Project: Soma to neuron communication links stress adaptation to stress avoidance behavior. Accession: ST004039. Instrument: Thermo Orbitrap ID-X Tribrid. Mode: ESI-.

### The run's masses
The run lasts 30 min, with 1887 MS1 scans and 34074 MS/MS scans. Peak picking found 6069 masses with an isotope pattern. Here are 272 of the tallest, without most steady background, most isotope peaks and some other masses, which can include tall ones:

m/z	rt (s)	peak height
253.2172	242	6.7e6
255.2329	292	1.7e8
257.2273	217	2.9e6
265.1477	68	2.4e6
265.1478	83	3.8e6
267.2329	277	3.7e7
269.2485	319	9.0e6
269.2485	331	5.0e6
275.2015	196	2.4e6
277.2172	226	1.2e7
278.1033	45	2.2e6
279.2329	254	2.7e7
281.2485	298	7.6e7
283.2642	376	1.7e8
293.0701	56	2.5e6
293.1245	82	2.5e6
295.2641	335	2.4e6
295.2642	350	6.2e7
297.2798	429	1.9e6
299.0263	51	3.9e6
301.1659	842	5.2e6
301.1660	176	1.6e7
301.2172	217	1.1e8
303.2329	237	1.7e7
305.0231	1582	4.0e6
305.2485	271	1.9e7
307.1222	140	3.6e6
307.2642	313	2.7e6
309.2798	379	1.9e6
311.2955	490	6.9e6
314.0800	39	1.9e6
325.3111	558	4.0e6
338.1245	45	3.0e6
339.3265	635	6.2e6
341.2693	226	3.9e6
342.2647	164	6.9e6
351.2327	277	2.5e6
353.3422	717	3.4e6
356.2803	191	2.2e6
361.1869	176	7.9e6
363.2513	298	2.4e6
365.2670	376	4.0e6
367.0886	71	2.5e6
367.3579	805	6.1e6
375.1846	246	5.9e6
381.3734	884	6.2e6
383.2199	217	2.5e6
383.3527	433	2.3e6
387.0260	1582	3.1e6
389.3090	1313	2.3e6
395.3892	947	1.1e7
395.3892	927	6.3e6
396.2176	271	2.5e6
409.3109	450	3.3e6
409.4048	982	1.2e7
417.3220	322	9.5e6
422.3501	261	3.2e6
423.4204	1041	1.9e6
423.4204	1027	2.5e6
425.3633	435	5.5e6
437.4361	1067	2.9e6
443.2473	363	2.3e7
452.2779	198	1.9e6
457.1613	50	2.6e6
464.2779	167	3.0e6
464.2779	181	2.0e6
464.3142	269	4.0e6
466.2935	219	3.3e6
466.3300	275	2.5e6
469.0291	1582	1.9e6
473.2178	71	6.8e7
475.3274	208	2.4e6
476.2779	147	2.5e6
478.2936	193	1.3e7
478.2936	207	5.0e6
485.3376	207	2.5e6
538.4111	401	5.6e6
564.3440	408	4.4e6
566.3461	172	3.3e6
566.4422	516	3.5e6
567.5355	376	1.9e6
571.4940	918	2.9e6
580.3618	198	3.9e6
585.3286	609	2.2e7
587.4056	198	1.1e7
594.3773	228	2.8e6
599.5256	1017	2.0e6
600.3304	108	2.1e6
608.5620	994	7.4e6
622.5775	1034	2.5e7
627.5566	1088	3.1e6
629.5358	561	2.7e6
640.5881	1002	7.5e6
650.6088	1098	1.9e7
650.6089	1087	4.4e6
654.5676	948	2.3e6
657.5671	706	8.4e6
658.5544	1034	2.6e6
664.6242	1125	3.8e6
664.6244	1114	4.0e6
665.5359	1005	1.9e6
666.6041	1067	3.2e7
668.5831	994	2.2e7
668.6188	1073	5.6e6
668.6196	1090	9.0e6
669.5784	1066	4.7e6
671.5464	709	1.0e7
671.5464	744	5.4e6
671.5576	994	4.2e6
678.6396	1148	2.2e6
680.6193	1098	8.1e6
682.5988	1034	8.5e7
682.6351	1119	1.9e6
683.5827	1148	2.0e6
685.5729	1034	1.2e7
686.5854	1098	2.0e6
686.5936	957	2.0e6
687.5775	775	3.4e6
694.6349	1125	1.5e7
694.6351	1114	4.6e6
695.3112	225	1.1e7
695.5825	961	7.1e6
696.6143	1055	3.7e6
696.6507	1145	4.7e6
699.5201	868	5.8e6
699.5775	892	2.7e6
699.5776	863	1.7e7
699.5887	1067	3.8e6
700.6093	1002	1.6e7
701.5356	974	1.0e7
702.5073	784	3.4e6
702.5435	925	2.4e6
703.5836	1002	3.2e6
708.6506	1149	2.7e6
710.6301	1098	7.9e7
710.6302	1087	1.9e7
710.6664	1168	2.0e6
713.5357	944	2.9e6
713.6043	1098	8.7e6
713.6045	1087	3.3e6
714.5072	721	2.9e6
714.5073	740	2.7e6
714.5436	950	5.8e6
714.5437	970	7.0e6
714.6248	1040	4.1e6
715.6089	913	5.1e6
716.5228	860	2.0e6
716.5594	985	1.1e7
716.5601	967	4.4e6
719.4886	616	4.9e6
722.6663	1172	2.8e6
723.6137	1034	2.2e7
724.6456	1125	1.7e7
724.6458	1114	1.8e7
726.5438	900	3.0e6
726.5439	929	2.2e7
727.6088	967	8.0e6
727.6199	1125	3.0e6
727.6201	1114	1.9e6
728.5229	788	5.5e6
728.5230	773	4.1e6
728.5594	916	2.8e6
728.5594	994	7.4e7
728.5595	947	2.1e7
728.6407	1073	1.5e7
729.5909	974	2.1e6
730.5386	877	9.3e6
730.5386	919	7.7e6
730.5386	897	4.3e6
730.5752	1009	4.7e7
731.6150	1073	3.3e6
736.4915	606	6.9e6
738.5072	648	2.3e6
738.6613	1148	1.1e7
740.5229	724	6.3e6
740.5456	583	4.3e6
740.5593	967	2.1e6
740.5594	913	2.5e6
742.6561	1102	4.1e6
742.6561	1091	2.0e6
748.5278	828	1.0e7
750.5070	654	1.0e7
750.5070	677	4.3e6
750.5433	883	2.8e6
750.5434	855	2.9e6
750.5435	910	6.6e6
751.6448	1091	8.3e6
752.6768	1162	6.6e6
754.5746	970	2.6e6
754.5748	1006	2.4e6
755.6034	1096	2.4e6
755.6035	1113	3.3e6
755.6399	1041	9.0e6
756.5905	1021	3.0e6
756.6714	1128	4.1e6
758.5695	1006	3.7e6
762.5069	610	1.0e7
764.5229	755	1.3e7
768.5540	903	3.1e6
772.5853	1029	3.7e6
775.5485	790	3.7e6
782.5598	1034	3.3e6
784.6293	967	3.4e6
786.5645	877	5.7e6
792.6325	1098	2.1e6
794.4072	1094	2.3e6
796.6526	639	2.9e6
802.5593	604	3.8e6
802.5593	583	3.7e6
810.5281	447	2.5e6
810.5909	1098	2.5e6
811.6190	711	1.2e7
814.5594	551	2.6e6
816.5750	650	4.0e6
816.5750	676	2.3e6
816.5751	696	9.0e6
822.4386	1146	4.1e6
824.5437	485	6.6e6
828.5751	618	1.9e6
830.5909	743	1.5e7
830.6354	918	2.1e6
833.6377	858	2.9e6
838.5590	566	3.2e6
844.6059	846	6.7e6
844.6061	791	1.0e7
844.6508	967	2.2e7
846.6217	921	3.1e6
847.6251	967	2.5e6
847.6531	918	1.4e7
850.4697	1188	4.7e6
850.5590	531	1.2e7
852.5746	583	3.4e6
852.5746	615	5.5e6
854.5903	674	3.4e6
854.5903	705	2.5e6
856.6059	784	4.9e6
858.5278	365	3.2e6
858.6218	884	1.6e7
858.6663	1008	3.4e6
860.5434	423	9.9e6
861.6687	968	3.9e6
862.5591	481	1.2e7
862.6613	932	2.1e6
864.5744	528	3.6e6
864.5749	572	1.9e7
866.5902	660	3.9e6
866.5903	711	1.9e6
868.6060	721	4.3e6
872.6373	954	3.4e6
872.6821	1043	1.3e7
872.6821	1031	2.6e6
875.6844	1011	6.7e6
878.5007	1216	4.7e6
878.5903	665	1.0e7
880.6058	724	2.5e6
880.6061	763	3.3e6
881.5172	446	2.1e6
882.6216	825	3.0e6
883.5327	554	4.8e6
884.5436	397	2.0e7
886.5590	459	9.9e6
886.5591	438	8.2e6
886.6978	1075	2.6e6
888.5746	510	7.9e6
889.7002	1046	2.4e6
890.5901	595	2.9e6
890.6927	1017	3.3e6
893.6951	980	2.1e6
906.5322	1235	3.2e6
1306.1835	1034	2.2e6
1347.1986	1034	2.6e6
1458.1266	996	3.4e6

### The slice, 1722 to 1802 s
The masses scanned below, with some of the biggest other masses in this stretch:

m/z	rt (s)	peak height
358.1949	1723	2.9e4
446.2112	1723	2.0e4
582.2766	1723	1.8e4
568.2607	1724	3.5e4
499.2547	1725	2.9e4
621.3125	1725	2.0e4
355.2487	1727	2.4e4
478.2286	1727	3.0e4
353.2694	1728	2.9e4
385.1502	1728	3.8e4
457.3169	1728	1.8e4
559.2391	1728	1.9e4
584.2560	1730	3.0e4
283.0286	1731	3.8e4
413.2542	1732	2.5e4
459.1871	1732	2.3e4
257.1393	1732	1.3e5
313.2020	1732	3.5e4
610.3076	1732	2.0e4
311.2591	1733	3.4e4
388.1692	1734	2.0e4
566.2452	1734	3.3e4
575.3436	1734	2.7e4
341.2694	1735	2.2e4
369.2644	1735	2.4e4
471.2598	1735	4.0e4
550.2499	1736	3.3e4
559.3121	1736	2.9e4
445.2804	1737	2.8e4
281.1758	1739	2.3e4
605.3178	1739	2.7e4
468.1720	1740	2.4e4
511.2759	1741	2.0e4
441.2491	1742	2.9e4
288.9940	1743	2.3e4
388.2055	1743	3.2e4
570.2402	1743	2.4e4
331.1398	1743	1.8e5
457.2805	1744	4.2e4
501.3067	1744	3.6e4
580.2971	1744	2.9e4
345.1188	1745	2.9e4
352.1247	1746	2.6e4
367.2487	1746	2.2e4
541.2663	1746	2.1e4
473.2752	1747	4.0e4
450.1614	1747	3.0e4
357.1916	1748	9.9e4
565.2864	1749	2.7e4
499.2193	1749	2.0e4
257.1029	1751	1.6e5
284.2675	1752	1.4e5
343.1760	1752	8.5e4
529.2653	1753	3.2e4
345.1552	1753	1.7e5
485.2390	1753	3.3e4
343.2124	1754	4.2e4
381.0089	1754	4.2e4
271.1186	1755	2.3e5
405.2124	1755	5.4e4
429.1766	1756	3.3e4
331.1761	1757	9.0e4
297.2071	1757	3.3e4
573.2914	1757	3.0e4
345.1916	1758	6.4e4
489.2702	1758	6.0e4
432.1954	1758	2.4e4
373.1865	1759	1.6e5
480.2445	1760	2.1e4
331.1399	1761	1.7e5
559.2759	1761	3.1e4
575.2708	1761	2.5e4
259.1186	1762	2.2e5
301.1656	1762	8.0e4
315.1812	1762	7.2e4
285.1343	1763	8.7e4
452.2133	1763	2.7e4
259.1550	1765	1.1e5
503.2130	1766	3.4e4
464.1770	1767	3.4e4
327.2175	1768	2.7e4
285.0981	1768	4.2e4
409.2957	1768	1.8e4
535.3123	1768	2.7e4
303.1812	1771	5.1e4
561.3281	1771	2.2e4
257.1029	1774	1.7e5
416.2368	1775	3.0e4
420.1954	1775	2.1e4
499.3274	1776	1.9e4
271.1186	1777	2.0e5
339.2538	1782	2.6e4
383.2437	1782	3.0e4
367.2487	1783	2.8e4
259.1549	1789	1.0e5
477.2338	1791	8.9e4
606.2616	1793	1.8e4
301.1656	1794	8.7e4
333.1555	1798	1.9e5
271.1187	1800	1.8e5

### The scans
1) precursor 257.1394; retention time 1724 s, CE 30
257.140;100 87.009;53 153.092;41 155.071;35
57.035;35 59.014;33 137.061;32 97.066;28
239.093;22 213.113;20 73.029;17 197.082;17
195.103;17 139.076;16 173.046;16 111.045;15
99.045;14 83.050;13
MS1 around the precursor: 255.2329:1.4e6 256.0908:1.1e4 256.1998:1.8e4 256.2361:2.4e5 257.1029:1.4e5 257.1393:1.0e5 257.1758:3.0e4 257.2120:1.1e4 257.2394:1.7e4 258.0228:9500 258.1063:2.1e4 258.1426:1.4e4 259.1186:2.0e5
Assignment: Tentative composition C13H21O5-. (p = 0.88) The spectrum may be mixed.
Fragment ions: 257.140 C13H21O5- (precursor); 213.113 C11H17O4-; 197.082 C10H13O4-; 195.103 C11H15O3-; 173.046 C7H9O5-; 155.071 C8H11O3-; 153.092 C9H13O2-; 139.076 C8H11O2-; 137.061 C8H9O2-; 111.045 C6H7O2-; 99.045 C5H7O2-; 97.066 C6H9O-; 87.009 C3H3O3-; 83.050 C5H7O-; 73.029 C3H5O2-; 59.014 C2H3O2-; 57.035 C3H5O-

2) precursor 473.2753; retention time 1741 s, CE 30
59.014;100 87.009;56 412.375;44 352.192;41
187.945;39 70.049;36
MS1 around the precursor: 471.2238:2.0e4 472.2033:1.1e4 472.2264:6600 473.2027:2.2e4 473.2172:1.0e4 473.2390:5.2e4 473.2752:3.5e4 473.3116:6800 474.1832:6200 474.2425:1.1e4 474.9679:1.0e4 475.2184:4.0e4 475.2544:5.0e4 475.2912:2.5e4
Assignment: Tentative composition C24H41O9-. A better scan would help confirm this. The spectrum may be mixed.

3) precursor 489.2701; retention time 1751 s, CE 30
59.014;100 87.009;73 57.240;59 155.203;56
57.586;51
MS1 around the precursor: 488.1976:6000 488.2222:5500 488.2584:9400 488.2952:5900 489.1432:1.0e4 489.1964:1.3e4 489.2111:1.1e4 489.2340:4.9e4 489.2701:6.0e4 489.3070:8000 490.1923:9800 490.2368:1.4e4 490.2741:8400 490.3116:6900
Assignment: Tentative composition C24H41O10-. A better scan would help confirm this. (p = 0.75) The spectrum may be mixed.
Fragment ions: 87.009 C3H3O3-; 59.014 C2H3O2-

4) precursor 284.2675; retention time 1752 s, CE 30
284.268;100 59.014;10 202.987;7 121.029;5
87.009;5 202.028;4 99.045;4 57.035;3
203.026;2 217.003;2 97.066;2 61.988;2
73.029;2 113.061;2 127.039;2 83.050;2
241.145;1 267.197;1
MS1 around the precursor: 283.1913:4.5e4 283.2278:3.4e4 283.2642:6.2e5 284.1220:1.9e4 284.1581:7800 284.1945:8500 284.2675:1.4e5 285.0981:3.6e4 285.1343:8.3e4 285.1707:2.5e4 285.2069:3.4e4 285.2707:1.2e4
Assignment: No confident match or formula.

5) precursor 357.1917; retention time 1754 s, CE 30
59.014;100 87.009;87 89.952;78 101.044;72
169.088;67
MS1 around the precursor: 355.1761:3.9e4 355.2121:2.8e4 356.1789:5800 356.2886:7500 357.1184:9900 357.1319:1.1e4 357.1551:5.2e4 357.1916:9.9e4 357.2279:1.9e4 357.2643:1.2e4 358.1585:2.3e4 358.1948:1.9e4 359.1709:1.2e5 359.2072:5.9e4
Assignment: Ion formula C18H29O7-; adduct and structure open. (p = 0.90).
Fragment ions: 169.088 C9H13O3-; 87.009 C3H3O3-; 59.014 C2H3O2-

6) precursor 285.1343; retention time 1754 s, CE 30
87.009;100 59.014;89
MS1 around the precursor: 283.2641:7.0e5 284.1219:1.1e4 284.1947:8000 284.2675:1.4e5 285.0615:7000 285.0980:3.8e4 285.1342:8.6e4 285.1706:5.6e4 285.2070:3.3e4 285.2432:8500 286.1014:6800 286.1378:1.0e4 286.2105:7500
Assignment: Ion formula C14H21O6-; adduct and structure open. (p = 0.98).
Fragment ions: 87.009 C3H3O3-; 59.014 C2H3O2-

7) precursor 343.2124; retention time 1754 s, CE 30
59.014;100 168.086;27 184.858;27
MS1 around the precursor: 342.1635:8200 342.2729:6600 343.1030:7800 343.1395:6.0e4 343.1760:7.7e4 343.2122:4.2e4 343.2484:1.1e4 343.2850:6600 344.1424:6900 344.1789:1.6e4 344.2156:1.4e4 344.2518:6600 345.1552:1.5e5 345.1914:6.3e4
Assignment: Tentative composition C18H31O6-. (p = 0.86) The spectrum may be mixed.
Fragment ions: 59.014 C2H3O2-

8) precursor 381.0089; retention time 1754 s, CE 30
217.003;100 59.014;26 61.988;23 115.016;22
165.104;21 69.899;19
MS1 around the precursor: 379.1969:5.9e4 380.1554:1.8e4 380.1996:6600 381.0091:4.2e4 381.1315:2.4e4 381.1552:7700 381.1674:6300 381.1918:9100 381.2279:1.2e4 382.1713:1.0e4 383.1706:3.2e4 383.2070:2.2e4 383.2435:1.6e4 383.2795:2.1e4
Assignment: Unknown. The spectrum may be mixed.

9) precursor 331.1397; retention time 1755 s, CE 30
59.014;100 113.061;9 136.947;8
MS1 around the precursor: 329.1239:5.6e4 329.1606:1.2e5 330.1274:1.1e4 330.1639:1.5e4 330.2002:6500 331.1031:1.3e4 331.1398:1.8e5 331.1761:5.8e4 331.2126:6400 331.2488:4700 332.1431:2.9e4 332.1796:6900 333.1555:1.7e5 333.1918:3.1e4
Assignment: Ion formula C15H23O8-; adduct and structure open. (p = 0.90).
Fragment ions: 113.061 C6H9O2-; 59.014 C2H3O2-

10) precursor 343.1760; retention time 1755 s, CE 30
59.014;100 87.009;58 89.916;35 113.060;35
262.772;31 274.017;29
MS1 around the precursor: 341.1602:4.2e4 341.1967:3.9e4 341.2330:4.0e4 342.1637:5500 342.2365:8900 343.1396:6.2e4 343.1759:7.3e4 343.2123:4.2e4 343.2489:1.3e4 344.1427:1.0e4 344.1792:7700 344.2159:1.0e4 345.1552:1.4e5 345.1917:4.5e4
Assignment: Ion formula C17H27O7-; adduct and structure open. (p = 0.98).
Fragment ions: 113.060 C6H9O2-; 87.009 C3H3O3-; 59.014 C2H3O2-

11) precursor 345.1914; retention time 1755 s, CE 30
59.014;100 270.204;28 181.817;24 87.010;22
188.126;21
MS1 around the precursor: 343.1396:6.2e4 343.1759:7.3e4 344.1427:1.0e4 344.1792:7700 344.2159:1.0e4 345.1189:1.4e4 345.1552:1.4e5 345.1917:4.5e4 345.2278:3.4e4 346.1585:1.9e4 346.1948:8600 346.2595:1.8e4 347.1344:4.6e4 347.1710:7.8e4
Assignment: Ion formula C17H29O7-; adduct and structure open. (p = 0.93).
Fragment ions: 87.010 C3H3O3-; 59.014 C2H3O2-

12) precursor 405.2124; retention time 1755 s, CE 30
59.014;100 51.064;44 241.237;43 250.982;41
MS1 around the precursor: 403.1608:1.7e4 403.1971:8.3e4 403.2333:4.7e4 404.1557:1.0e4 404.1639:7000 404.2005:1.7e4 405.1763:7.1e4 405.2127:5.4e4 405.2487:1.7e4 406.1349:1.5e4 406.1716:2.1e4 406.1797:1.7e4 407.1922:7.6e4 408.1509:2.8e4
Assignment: Tentative composition C19H33O9-. Some main peaks are unassigned, so the spectrum may be mixed. The spectrum may be mixed.

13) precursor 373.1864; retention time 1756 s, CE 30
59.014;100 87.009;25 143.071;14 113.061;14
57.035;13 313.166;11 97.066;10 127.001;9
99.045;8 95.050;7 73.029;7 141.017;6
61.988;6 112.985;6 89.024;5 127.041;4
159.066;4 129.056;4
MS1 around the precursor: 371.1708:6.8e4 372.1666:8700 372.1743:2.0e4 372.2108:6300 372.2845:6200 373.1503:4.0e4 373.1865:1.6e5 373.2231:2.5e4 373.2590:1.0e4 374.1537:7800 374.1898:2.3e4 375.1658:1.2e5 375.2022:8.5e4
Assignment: Ion formula C18H29O8-; adduct and structure open. (p = 1.00).
Fragment ions: 313.166 C16H25O6-; 159.066 C7H11O4-; 143.071 C7H11O3-; 129.056 C6H9O3-; 127.041 C6H7O3-; 113.061 C6H9O2-; 99.045 C5H7O2-; 97.066 C6H9O-; 95.050 C6H7O-; 89.024 C3H5O3-; 87.009 C3H3O3-; 73.029 C3H5O2-; 59.014 C2H3O2-; 57.035 C3H5O-

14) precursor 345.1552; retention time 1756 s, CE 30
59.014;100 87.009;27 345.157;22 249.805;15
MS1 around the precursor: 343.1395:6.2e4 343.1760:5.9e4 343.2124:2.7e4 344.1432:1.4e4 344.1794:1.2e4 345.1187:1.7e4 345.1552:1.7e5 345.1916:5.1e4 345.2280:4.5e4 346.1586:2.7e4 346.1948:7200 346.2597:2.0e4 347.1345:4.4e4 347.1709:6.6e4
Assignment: Ion formula C16H25O8-; adduct and structure open. (p = 0.90).
Fragment ions: 345.157 C16H25O8- (precursor); 87.009 C3H3O3-; 59.014 C2H3O2-

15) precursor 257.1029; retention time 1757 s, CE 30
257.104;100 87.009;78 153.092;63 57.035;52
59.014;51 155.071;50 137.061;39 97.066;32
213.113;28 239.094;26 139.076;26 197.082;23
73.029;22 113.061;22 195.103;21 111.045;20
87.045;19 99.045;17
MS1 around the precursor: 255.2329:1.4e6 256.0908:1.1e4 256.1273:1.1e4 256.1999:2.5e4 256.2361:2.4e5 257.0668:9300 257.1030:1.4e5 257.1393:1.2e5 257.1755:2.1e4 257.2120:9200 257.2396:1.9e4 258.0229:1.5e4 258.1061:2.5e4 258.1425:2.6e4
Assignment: Ion formula C12H17O6-; adduct and structure open. (p = 1.00).
Fragment ions: 257.104 C12H17O6- (precursor); 213.113 C11H17O4-; 197.082 C10H13O4-; 195.103 C11H15O3-; 155.071 C8H11O3-; 153.092 C9H13O2-; 139.076 C8H11O2-; 137.061 C8H9O2-; 113.061 C6H9O2-; 111.045 C6H7O2-; 99.045 C5H7O2-; 97.066 C6H9O-; 87.045 C4H7O2-; 87.009 C3H3O3-; 73.029 C3H5O2-; 59.014 C2H3O2-; 57.035 C3H5O-

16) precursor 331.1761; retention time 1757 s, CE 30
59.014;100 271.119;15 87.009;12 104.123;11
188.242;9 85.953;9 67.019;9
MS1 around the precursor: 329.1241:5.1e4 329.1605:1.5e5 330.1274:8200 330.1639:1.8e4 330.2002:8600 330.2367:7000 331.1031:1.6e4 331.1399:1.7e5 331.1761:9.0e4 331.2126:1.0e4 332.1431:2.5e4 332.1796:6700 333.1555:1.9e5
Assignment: Ion formula C16H27O7-; adduct and structure open. (p = 0.98).
Fragment ions: 271.119 C13H19O6-; 87.009 C3H3O3-; 67.019 C4H3O-; 59.014 C2H3O2-

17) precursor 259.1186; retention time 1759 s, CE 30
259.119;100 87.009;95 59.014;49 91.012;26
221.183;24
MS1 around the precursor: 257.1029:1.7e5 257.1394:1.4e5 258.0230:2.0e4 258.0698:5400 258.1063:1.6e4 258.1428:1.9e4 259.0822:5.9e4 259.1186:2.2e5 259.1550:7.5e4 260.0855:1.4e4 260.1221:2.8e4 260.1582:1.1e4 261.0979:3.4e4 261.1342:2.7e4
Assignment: Ion formula C12H19O6-; adduct and structure open. (p = 0.95).
Ranked candidates for C12H20O6 [M-H]-: 0.10 8-[(2S,4S)-2,4-dihydroxy-3-oxooxolan-2-yl]octanoic acid, O=C(O)CCCCCCCC1(O)OCC(O)C1=O; 0.90 not listed
Fragment ions: 259.119 C12H19O6- (precursor); 87.009 C3H3O3-; 59.014 C2H3O2-

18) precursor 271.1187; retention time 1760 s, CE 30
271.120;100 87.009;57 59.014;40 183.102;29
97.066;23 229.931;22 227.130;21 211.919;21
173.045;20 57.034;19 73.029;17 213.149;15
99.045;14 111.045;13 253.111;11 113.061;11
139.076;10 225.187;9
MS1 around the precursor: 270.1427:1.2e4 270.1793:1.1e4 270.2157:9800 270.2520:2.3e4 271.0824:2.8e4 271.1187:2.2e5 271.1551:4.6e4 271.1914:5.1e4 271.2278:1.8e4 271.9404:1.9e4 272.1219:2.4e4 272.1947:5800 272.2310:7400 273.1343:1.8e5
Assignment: Ion formula C13H19O6-; adduct and structure open. (p = 0.98).
Fragment ions: 271.120 C13H19O6- (precursor); 227.130 C12H19O4-; 183.102 C10H15O3-; 173.045 C7H9O5-; 139.076 C8H11O2-; 113.061 C6H9O2-; 111.045 C6H7O2-; 99.045 C5H7O2-; 97.066 C6H9O-; 87.009 C3H3O3-; 73.029 C3H5O2-; 59.014 C2H3O2-; 57.034 C3H5O-

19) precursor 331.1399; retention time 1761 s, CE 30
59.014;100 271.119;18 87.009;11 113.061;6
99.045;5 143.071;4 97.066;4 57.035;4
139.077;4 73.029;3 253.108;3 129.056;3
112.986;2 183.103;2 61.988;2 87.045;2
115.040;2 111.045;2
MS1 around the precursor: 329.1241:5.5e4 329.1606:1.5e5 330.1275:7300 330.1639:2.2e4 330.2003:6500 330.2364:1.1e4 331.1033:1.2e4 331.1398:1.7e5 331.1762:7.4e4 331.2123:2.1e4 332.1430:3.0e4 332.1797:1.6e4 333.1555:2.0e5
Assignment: Ion formula C15H23O8-; adduct and structure open. (p = 1.00).
Fragment ions: 271.119 C13H19O6-; 143.071 C7H11O3-; 113.061 C6H9O2-; 99.045 C5H7O2-; 87.009 C3H3O3-; 59.014 C2H3O2-

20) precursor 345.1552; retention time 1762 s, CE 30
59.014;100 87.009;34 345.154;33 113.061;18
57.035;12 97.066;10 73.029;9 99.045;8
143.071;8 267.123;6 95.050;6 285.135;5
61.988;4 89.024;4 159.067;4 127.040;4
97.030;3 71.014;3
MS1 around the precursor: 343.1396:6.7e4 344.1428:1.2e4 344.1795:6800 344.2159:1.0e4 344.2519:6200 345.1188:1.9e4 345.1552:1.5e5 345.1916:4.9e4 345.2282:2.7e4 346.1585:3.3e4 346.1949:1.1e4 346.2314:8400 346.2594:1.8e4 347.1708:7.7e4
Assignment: Ion formula C16H25O8-; adduct and structure open. (p = 0.99).
Fragment ions: 345.154 C16H25O8- (precursor); 285.135 C14H21O6-; 267.123 C14H19O5-; 143.071 C7H11O3-; 113.061 C6H9O2-; 99.045 C5H7O2-; 97.066 C6H9O-; 95.050 C6H7O-; 87.009 C3H3O3-; 73.029 C3H5O2-; 59.014 C2H3O2-; 57.035 C3H5O-

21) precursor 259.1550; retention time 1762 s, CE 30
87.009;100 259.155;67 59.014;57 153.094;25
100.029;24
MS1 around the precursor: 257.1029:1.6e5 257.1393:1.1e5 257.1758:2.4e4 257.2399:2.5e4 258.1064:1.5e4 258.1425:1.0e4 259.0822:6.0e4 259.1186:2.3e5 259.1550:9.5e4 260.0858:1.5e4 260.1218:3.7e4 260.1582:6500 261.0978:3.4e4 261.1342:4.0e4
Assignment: Ion formula C13H23O5-; adduct and structure open. (p = 0.90).
Fragment ions: 259.155 C13H23O5- (precursor); 87.009 C3H3O3-; 59.014 C2H3O2-

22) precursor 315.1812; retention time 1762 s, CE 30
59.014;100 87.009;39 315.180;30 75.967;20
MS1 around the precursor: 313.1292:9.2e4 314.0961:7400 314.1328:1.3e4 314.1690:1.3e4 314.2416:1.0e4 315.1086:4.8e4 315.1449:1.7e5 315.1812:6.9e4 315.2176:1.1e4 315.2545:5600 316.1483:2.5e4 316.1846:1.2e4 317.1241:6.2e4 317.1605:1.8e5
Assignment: Ion formula C16H27O6-; adduct and structure open. (p = 0.90).
Fragment ions: 315.180 C16H27O6- (precursor); 87.009 C3H3O3-; 59.014 C2H3O2-

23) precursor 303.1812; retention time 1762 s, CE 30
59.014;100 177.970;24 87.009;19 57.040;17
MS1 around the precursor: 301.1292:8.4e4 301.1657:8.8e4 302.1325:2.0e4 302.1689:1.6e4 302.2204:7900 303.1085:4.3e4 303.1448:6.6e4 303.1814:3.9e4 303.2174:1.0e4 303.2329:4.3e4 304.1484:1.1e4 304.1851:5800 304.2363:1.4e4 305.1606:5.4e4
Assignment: Ion formula C15H27O6-; adduct and structure open. (p = 0.91).
Fragment ions: 87.009 C3H3O3-; 59.014 C2H3O2-

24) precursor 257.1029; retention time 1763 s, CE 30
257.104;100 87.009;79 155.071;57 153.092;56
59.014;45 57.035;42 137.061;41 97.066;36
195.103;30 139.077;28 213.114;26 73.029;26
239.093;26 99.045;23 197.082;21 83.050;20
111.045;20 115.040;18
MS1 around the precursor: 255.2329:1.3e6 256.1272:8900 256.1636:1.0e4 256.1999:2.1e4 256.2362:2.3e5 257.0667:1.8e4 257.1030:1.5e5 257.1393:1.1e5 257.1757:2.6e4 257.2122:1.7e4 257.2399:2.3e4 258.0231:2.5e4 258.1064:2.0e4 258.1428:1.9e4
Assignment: Ion formula C12H17O6-; adduct and structure open. (p = 1.00).
Fragment ions: 257.104 C12H17O6- (precursor); 213.114 C11H17O4-; 197.082 C10H13O4-; 195.103 C11H15O3-; 155.071 C8H11O3-; 153.092 C9H13O2-; 139.077 C8H11O2-; 137.061 C8H9O2-; 115.040 C5H7O3-; 111.045 C6H7O2-; 99.045 C5H7O2-; 97.066 C6H9O-; 87.009 C3H3O3-; 83.050 C5H7O-; 73.029 C3H5O2-; 59.014 C2H3O2-; 57.035 C3H5O-

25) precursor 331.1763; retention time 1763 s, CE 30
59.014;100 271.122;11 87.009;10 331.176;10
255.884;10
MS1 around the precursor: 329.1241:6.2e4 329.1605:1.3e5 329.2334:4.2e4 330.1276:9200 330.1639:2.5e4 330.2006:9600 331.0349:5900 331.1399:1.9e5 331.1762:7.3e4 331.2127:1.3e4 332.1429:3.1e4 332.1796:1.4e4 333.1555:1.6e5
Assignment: Ion formula C16H27O7-; adduct and structure open. (p = 0.98).
Fragment ions: 331.176 C16H27O7- (precursor); 87.009 C3H3O3-; 59.014 C2H3O2-

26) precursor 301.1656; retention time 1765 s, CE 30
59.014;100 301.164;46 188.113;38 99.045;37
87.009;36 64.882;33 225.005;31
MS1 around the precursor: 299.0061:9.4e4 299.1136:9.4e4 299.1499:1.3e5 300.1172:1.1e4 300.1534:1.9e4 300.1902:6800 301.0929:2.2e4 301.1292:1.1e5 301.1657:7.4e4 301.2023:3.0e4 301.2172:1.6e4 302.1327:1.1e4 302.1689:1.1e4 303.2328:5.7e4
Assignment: Ion formula C15H25O6-; adduct and structure open. (p = 0.99).
Fragment ions: 301.164 C15H25O6- (precursor); 99.045 C5H7O2-; 87.009 C3H3O3-; 59.014 C2H3O2-

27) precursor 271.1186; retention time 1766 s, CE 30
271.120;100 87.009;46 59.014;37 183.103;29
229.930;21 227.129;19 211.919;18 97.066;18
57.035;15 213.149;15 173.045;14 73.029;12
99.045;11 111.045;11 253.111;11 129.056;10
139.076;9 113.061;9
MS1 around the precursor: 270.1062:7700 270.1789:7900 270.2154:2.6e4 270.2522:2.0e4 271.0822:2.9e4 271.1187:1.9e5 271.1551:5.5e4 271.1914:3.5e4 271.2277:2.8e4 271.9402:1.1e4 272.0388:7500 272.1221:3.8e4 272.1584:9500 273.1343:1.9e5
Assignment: Likely formula C13H20O6 ([M-H]-, ion C13H19O6-). (p = 0.71).
Fragment ions: 271.120 C13H19O6- (precursor); 227.129 C12H19O4-; 183.103 C10H15O3-; 173.045 C7H9O5-; 139.076 C8H11O2-; 129.056 C6H9O3-; 113.061 C6H9O2-; 111.045 C6H7O2-; 99.045 C5H7O2-; 97.066 C6H9O-; 87.009 C3H3O3-; 73.029 C3H5O2-; 59.014 C2H3O2-; 57.035 C3H5O-

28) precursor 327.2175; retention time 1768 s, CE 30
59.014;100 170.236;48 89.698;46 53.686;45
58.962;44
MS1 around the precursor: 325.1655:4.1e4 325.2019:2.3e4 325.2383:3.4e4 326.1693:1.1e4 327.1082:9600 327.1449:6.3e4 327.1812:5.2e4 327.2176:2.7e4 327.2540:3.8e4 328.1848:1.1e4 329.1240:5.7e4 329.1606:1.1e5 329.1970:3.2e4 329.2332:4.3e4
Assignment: Tentative composition C18H31O5-. A better scan would help confirm this. Some main peaks are unassigned, so the spectrum may be mixed. The spectrum may be mixed.

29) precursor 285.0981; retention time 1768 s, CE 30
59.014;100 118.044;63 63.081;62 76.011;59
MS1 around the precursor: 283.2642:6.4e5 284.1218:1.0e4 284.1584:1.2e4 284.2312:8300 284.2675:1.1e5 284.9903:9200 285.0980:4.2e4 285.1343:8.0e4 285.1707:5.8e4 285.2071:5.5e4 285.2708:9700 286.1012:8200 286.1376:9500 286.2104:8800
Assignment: Ion formula C13H17O7-; adduct and structure open. A better scan would help confirm this. The spectrum may be mixed.

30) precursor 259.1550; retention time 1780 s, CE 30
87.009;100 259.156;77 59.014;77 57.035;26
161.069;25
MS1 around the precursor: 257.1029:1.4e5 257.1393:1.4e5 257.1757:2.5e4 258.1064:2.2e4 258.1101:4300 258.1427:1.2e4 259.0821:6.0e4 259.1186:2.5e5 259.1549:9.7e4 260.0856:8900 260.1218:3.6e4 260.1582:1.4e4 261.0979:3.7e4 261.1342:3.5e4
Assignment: Likely formula C13H24O5 ([M-H]-, ion C13H23O5-). (p = 0.75) The spectrum may be mixed.
Fragment ions: 259.156 C13H23O5- (precursor); 87.009 C3H3O3-; 59.014 C2H3O2-; 57.035 C3H5O-

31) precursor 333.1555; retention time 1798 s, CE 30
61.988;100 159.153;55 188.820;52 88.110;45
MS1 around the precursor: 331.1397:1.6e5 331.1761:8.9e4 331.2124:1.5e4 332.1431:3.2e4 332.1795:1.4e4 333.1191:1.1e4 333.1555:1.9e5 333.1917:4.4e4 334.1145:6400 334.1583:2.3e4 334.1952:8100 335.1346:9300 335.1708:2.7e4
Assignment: Ion formula C15H25O8-; adduct and structure open. A better scan would help confirm this. Some main peaks are unassigned, so the spectrum may be mixed.

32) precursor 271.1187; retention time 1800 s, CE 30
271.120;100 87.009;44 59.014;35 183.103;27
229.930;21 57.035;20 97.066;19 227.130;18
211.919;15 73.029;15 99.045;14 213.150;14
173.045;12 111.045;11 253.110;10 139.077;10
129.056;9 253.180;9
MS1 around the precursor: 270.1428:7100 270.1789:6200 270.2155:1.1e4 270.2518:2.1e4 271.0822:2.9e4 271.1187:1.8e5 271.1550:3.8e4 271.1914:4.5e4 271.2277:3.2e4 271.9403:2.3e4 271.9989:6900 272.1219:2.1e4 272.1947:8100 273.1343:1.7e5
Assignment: Likely formula C13H20O6 ([M-H]-, ion C13H19O6-). (p = 0.71).
Fragment ions: 271.120 C13H19O6- (precursor); 227.130 C12H19O4-; 183.103 C10H15O3-; 173.045 C7H9O5-; 139.077 C8H11O2-; 129.056 C6H9O3-; 111.045 C6H7O2-; 99.045 C5H7O2-; 97.066 C6H9O-; 87.009 C3H3O3-; 73.029 C3H5O2-; 59.014 C2H3O2-; 57.035 C3H5O-

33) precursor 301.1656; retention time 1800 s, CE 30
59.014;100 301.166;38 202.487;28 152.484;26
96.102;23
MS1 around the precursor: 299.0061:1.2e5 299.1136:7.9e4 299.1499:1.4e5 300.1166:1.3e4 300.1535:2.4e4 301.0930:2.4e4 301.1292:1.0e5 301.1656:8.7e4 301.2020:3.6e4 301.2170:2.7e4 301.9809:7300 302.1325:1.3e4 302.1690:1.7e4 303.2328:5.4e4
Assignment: Ion formula C15H25O6-; adduct and structure open. A better scan would help confirm this. (p = 0.97) The spectrum may be mixed.
Fragment ions: 301.166 C15H25O6- (precursor); 59.014 C2H3O2-

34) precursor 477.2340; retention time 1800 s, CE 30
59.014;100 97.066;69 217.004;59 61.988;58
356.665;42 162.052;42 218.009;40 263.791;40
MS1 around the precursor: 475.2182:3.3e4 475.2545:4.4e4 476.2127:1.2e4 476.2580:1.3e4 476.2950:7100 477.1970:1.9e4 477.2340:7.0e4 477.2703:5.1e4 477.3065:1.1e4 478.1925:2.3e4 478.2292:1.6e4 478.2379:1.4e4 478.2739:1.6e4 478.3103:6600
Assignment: Tentative composition C22H37O11-. A better scan would help confirm this. Some main peaks are unassigned, so the spectrum may be mixed. The spectrum may be mixed.

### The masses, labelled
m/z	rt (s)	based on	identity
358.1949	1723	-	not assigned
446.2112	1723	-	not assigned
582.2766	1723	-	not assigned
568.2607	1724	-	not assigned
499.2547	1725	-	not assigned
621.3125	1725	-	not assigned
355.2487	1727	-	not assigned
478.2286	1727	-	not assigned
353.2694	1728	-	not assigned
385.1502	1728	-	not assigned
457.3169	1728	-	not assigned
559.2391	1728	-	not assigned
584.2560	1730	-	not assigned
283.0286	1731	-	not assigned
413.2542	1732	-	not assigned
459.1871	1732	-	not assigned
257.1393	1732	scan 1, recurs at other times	tentatively C13H21O5- (the spectrum may be mixed) (perhaps background, or a peak's tail)
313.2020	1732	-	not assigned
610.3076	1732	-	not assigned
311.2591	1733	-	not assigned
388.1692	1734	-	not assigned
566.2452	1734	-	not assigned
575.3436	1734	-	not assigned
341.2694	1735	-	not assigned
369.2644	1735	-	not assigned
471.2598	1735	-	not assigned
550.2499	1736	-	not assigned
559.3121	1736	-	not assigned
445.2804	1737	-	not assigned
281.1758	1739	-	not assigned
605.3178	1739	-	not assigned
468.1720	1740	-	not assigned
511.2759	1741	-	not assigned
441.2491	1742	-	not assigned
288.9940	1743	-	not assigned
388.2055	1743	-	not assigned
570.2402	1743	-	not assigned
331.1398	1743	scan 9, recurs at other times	C15H23O8- (perhaps background, or a peak's tail)
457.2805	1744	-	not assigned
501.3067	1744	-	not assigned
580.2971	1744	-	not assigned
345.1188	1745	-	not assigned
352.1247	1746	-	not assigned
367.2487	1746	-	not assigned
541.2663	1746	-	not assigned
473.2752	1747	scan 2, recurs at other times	tentatively C24H41O9- (the spectrum may be mixed) (perhaps background, or a peak's tail)
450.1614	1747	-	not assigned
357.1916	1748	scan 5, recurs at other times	C18H29O7- (perhaps background, or a peak's tail)
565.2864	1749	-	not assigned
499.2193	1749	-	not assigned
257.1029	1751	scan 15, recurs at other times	C12H17O6- (perhaps background, or a peak's tail)
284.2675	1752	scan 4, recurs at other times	not assigned (perhaps background, or a peak's tail)
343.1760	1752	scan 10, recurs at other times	C17H27O7- (perhaps background, or a peak's tail)
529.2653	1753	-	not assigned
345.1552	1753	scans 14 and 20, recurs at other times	C16H25O8- (perhaps background, or a peak's tail)
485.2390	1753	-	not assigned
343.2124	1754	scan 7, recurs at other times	tentatively C18H31O6- (the spectrum may be mixed) (perhaps background, or a peak's tail)
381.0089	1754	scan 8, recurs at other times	not assigned (perhaps background, or a peak's tail)
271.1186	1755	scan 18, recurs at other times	C13H19O6- (perhaps background, or a peak's tail)
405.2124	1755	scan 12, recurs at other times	tentatively C19H33O9- (the spectrum may be mixed) (perhaps background, or a peak's tail)
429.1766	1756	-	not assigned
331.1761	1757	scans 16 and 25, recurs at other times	C16H27O7- (perhaps background, or a peak's tail)
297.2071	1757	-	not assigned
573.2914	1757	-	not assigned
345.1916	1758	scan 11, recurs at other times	C17H29O7- (perhaps background, or a peak's tail)
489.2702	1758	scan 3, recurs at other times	tentatively C24H41O10- (the spectrum may be mixed) (perhaps background, or a peak's tail)
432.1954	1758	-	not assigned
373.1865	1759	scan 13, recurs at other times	C18H29O8- (perhaps background, or a peak's tail)
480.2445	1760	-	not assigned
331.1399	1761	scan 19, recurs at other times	C15H23O8- (perhaps background, or a peak's tail)
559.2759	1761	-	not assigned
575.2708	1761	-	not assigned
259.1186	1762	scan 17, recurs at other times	C12H19O6- (perhaps background, or a peak's tail)
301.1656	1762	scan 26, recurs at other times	C15H25O6- (perhaps background, or a peak's tail)
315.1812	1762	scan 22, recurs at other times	C16H27O6- (perhaps background, or a peak's tail)
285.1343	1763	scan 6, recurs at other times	C14H21O6- (perhaps background, or a peak's tail)
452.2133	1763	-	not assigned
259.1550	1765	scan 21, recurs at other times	C13H23O5- (perhaps background, or a peak's tail)
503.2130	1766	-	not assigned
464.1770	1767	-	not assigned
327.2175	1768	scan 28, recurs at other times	tentatively C18H31O5- (the spectrum may be mixed) (perhaps background, or a peak's tail)
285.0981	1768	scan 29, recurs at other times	probably C13H17O7- (the spectrum may be mixed) (perhaps background, or a peak's tail)
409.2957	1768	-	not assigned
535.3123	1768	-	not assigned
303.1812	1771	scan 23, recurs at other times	C15H27O6- (perhaps background, or a peak's tail)
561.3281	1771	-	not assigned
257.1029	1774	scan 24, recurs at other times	C12H17O6- (perhaps background, or a peak's tail)
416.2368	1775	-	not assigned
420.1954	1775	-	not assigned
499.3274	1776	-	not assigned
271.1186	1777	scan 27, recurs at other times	probably C13H20O6 [M-H]- (perhaps background, or a peak's tail)
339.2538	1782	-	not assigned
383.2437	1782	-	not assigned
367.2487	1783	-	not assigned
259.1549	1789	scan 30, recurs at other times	probably C13H24O5 [M-H]- (the spectrum may be mixed) (perhaps background, or a peak's tail)
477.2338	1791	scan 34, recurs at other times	tentatively C22H37O11- (the spectrum may be mixed) (perhaps background, or a peak's tail)
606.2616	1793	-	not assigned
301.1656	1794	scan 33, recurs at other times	probably C15H25O6- (the spectrum may be mixed) (perhaps background, or a peak's tail)
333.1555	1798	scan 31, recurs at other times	probably C15H25O8- (the spectrum may be mixed) (perhaps background, or a peak's tail)
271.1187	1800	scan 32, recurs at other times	probably C13H20O6 [M-H]- (perhaps background, or a peak's tail)